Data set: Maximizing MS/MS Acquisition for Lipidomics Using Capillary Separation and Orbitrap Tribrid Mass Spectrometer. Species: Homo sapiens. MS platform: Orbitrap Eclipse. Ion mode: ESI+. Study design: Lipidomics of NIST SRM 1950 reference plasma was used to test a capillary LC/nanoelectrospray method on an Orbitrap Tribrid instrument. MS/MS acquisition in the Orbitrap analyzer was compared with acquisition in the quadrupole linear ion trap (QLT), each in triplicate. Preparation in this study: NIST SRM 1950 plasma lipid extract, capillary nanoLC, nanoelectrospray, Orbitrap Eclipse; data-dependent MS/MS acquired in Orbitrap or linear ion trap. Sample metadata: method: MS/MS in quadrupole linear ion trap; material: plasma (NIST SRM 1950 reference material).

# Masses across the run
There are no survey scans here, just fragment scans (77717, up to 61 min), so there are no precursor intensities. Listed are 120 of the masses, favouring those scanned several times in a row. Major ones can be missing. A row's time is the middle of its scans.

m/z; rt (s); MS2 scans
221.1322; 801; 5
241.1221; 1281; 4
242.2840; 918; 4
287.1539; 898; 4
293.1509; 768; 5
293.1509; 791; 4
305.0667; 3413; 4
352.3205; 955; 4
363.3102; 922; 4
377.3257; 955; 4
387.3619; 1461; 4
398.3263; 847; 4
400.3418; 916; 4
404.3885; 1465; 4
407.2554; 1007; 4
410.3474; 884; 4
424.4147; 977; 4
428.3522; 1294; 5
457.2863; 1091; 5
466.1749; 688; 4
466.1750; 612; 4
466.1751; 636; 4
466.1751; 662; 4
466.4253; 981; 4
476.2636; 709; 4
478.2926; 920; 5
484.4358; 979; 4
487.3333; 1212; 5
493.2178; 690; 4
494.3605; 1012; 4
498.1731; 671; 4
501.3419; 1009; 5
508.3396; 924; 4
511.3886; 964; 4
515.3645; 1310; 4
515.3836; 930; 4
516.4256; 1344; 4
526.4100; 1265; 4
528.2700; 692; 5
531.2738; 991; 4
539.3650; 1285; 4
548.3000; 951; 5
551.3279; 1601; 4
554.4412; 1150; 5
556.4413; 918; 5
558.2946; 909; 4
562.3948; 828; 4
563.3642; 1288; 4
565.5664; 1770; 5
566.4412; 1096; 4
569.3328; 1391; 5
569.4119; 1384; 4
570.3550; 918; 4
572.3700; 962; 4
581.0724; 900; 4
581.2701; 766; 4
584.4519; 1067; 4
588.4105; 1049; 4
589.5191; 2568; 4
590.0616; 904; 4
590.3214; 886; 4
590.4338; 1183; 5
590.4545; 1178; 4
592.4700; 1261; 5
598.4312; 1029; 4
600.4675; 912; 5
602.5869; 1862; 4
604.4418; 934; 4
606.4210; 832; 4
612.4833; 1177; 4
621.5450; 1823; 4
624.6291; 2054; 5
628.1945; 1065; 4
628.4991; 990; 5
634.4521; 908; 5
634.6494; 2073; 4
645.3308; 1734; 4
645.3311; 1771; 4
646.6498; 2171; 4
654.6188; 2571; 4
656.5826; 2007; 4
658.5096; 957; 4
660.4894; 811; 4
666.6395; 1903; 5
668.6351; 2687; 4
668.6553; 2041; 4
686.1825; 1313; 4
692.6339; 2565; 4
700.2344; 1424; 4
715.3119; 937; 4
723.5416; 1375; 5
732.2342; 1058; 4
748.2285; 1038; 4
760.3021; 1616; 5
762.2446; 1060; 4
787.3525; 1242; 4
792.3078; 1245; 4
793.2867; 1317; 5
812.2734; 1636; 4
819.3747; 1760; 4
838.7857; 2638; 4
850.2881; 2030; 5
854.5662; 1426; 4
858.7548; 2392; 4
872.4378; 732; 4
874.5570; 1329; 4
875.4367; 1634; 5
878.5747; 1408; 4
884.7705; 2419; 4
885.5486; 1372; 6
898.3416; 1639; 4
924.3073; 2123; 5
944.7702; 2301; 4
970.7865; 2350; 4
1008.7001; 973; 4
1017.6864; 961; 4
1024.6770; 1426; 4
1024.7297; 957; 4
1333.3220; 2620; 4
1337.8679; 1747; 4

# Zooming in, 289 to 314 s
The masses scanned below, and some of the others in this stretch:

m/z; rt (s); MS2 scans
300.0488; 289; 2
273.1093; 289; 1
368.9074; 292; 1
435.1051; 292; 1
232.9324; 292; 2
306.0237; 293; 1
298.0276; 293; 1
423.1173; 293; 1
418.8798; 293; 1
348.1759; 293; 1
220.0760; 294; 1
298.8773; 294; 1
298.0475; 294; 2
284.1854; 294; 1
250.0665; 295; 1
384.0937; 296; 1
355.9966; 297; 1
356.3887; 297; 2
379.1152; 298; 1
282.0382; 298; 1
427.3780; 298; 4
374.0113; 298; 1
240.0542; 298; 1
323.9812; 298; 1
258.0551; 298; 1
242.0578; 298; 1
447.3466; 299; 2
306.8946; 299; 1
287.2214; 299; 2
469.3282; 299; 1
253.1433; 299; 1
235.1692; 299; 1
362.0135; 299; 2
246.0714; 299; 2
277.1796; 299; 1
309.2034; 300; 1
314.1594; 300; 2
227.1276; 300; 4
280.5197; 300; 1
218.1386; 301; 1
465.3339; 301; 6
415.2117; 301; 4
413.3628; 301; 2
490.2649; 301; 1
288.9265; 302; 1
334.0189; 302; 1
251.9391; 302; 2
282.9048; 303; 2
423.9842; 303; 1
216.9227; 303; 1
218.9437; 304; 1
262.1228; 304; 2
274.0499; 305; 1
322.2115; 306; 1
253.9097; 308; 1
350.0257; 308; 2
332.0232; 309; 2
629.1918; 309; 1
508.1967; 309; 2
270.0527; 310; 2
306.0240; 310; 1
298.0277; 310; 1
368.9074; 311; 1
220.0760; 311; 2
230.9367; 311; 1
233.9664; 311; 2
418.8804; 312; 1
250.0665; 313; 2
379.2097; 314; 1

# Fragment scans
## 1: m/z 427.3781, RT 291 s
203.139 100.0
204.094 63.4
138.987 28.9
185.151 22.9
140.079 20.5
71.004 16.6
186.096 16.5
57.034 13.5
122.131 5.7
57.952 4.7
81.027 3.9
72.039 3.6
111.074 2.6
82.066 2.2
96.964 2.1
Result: Best ion formula, uncertain: C26H51O4+. This scan alone may not settle the call. Much of the strong signal is not assigned to this ion.

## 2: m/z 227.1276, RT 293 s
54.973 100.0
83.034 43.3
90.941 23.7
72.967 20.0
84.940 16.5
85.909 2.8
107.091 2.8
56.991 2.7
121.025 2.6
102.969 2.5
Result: Ion formula C12H19O4+; adduct and structure open. This scan alone may not settle the call. Much of the strong signal is not assigned to this ion.

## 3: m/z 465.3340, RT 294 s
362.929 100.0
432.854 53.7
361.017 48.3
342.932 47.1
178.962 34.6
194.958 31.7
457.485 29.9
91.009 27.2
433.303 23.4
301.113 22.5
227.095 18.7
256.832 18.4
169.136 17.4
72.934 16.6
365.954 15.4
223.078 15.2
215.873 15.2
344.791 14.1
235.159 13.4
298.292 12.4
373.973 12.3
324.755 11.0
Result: Best ion formula, uncertain: C26H50KO4+. Another ion of the same compound would help confirm this. Much of the strong signal is not assigned to this ion.

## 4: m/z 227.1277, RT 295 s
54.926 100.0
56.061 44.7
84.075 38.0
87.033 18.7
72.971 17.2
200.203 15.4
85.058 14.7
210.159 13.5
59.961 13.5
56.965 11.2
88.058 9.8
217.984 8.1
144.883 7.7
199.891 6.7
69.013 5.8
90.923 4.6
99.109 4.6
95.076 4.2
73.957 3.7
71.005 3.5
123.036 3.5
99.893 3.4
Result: Ion formula C12H19O4+; adduct and structure open. This scan alone may not settle the call. Much of the strong signal is not assigned to this ion.

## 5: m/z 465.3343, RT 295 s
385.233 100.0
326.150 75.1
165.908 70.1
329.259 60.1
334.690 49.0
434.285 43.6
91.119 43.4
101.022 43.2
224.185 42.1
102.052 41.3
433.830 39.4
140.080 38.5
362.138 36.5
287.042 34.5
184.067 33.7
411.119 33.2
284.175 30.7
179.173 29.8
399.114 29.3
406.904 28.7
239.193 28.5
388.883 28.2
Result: Best ion formula, uncertain: C26H50KO4+. Another ion of the same compound would help confirm this. Much of the strong signal is not assigned to this ion.

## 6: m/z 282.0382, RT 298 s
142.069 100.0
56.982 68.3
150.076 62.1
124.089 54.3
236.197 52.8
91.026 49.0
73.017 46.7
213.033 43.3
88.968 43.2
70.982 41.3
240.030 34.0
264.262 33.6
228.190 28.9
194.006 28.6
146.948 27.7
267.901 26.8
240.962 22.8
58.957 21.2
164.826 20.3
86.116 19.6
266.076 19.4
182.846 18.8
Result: No annotation.

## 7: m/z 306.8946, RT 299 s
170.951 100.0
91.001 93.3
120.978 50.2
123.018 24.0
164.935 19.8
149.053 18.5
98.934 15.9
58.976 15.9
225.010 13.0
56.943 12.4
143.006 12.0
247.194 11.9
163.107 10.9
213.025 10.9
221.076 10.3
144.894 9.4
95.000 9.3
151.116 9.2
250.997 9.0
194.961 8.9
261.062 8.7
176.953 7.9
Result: No confident match or formula.

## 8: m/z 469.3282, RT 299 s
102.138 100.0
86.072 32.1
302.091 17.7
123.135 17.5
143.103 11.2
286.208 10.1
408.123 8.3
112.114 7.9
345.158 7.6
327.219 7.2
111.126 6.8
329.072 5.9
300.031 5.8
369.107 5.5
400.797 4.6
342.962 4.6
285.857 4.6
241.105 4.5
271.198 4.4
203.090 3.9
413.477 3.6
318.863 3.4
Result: Best ion formula, uncertain: C28H46NaO4+. Another ion of the same compound would help confirm this.

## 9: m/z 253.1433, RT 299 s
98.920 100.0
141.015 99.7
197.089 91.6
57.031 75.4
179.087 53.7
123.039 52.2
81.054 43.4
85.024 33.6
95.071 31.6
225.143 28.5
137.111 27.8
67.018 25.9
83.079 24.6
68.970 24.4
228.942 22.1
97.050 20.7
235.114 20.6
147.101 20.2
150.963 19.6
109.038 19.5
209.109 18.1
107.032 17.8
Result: No confident match or formula.

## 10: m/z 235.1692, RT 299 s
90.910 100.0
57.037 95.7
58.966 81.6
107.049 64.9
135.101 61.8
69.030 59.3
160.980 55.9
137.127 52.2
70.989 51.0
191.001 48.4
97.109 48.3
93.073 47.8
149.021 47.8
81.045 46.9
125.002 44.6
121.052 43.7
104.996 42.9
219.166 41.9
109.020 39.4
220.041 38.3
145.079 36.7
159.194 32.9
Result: Best ion formula, uncertain: C15H23O2+. Much of the strong signal is not assigned to this ion.

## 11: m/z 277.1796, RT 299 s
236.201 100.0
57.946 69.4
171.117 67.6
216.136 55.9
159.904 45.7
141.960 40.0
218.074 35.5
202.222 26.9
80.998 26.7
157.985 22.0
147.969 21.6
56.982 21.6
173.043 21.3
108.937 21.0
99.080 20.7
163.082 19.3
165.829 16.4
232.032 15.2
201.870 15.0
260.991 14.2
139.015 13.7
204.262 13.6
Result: Best ion formula, uncertain: C17H25O3+. Much of the strong signal is not assigned to this ion.

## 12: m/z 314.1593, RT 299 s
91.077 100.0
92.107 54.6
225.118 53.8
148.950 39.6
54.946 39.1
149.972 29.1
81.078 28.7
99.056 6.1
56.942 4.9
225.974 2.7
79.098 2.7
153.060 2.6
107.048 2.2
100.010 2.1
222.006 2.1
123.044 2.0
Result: Best ion formula, uncertain: C15H24NO6+. This scan alone may not settle the call. Much of the strong signal is not assigned to this ion.

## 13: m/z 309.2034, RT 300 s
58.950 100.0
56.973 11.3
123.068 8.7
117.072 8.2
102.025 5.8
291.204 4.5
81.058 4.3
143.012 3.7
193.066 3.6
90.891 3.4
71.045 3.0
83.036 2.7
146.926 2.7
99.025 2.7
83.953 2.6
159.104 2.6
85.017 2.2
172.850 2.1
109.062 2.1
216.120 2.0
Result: Best ion formula, uncertain: C16H30NaO4+. Another ion of the same compound would help confirm this. Much of the strong signal is not assigned to this ion.

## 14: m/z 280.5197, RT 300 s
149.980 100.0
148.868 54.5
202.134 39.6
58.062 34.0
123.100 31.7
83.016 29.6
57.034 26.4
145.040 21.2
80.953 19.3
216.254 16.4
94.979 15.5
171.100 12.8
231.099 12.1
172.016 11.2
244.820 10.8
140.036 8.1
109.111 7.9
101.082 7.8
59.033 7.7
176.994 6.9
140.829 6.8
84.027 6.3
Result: No annotation.

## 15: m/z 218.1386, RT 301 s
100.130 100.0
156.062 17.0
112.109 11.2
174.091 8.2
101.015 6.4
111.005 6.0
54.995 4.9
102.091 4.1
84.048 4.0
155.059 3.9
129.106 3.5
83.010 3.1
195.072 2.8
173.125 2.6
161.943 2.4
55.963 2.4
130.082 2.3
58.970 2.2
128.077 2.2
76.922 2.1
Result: Best ion formula, uncertain: C10H20NO4+. Much of the strong signal is not assigned to this ion.

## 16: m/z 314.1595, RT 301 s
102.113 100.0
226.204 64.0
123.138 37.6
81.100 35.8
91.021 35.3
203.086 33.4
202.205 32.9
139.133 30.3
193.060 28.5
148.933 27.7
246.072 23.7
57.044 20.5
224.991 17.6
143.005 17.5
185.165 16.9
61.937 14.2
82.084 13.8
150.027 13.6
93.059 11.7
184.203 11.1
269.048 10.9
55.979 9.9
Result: Best ion formula, uncertain: C15H24NO6+. This scan alone may not settle the call. Much of the strong signal is not assigned to this ion.

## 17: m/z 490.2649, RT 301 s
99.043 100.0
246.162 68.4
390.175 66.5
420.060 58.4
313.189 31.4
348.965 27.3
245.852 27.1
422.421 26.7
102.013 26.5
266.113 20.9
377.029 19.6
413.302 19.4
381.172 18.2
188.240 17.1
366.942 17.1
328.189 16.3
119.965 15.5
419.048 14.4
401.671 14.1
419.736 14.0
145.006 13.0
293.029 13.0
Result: Best ion formula, uncertain: C23H40NO10+.

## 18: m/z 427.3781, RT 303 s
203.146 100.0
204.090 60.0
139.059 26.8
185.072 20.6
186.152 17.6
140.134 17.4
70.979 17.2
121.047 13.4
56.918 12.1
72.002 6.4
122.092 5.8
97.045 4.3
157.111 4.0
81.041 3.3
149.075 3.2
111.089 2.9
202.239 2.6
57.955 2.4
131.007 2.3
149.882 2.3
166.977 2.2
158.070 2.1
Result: Ion formula C26H51O4+; adduct and structure open. This scan alone may not settle the call. Much of the strong signal is not assigned to this ion.

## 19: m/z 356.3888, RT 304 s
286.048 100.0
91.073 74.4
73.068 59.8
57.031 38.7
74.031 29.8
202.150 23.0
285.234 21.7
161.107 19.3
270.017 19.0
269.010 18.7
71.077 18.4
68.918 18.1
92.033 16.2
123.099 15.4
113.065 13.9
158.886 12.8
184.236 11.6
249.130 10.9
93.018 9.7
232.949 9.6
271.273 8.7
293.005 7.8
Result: Unassigned.

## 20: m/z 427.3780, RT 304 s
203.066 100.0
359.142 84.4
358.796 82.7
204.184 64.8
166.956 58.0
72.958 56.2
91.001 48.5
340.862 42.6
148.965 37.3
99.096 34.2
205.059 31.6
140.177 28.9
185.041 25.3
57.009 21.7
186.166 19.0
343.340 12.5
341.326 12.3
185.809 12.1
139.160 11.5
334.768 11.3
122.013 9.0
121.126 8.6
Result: Ion formula C26H51O4+; adduct and structure open. This scan alone may not settle the call. Much of the strong signal is not assigned to this ion.

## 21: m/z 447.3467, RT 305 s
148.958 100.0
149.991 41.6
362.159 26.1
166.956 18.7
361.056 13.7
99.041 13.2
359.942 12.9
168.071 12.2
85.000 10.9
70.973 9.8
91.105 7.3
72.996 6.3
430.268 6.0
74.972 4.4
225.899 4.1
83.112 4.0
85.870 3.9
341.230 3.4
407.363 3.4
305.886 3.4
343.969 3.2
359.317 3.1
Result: Best ion formula, uncertain: C28H47O4+. Much of the strong signal is not assigned to this ion.

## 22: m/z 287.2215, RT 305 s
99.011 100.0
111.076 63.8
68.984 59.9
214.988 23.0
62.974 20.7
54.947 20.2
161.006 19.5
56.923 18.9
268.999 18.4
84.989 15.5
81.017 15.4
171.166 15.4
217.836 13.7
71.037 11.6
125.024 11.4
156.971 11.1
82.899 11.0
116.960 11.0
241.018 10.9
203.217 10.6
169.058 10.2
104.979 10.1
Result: Best ion formula, uncertain: C16H31O4+. Much of the strong signal is not assigned to this ion.

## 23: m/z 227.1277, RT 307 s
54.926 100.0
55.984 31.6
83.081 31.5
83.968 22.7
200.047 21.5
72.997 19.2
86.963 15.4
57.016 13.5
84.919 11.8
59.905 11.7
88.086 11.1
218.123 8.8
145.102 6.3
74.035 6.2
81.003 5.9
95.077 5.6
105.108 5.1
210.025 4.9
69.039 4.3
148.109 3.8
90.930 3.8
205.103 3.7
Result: Ion formula C12H19O4+; adduct and structure open. This scan alone may not settle the call. Much of the strong signal is not assigned to this ion.

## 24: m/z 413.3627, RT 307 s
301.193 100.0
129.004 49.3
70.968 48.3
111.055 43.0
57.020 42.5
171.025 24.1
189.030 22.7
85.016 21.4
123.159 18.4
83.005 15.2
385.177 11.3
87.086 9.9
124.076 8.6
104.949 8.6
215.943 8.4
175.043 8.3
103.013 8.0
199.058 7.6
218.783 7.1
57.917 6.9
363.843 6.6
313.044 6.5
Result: No annotation.

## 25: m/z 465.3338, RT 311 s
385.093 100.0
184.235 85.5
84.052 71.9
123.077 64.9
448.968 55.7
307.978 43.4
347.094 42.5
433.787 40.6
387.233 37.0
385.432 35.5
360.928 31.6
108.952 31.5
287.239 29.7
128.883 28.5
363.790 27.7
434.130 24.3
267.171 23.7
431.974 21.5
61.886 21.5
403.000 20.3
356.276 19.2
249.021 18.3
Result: Best ion formula, uncertain: C26H50KO4+. Another ion of the same compound would help confirm this. Much of the strong signal is not assigned to this ion.

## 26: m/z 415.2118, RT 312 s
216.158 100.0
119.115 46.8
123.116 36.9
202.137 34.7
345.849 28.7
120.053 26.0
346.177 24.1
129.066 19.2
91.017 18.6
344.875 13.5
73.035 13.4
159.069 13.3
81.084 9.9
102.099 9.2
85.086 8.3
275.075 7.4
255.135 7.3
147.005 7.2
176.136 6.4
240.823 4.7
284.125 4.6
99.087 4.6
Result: Unassigned.

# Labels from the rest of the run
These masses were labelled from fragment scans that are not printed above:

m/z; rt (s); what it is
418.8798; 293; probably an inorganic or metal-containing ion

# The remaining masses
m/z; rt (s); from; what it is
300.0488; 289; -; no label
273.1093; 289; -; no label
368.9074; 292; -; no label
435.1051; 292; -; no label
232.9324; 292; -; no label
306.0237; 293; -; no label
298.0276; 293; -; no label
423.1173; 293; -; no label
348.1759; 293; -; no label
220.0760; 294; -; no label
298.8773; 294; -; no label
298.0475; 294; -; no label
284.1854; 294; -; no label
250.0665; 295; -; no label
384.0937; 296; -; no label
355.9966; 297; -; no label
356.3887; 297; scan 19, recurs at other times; no label (perhaps background, or a peak's tail)
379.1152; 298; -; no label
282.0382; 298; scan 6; no label
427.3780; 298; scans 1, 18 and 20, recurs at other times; tentatively C26H51O4+ (the spectrum may be mixed) (perhaps background, or a peak's tail)
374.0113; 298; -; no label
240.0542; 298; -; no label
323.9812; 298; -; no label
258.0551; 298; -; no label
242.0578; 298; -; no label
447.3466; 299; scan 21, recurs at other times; tentatively C28H47O4+ (the spectrum may be mixed) (perhaps background, or a peak's tail)
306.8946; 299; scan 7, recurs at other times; no label (perhaps background, or a peak's tail)
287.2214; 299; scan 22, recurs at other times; tentatively C16H31O4+ (the spectrum may be mixed) (perhaps background, or a peak's tail)
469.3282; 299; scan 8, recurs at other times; tentatively C28H46NaO4+ (perhaps background, or a peak's tail)
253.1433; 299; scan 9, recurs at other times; no label (perhaps background, or a peak's tail)
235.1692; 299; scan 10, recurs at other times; tentatively C15H23O2+ (the spectrum may be mixed) (perhaps background, or a peak's tail)
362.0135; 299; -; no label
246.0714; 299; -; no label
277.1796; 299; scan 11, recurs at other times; tentatively C17H25O3+ (the spectrum may be mixed) (perhaps background, or a peak's tail)
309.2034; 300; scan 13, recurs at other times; tentatively C16H30NaO4+ (the spectrum may be mixed) (perhaps background, or a peak's tail)
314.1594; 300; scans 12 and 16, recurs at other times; tentatively C15H24NO6+ (the spectrum may be mixed) (perhaps background, or a peak's tail)
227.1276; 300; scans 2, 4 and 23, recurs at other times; probably C12H19O4+ (the spectrum may be mixed) (perhaps background, or a peak's tail)
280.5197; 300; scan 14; no label
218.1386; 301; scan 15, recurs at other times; tentatively C10H20NO4+ (the spectrum may be mixed) (perhaps background, or a peak's tail)
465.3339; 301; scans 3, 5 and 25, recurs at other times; tentatively C26H50KO4+ (the spectrum may be mixed) (perhaps background, or a peak's tail)
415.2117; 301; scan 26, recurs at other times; no label (perhaps background, or a peak's tail)
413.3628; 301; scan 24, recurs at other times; no label (perhaps background, or a peak's tail)
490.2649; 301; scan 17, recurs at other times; tentatively C23H40NO10+ (perhaps background, or a peak's tail)
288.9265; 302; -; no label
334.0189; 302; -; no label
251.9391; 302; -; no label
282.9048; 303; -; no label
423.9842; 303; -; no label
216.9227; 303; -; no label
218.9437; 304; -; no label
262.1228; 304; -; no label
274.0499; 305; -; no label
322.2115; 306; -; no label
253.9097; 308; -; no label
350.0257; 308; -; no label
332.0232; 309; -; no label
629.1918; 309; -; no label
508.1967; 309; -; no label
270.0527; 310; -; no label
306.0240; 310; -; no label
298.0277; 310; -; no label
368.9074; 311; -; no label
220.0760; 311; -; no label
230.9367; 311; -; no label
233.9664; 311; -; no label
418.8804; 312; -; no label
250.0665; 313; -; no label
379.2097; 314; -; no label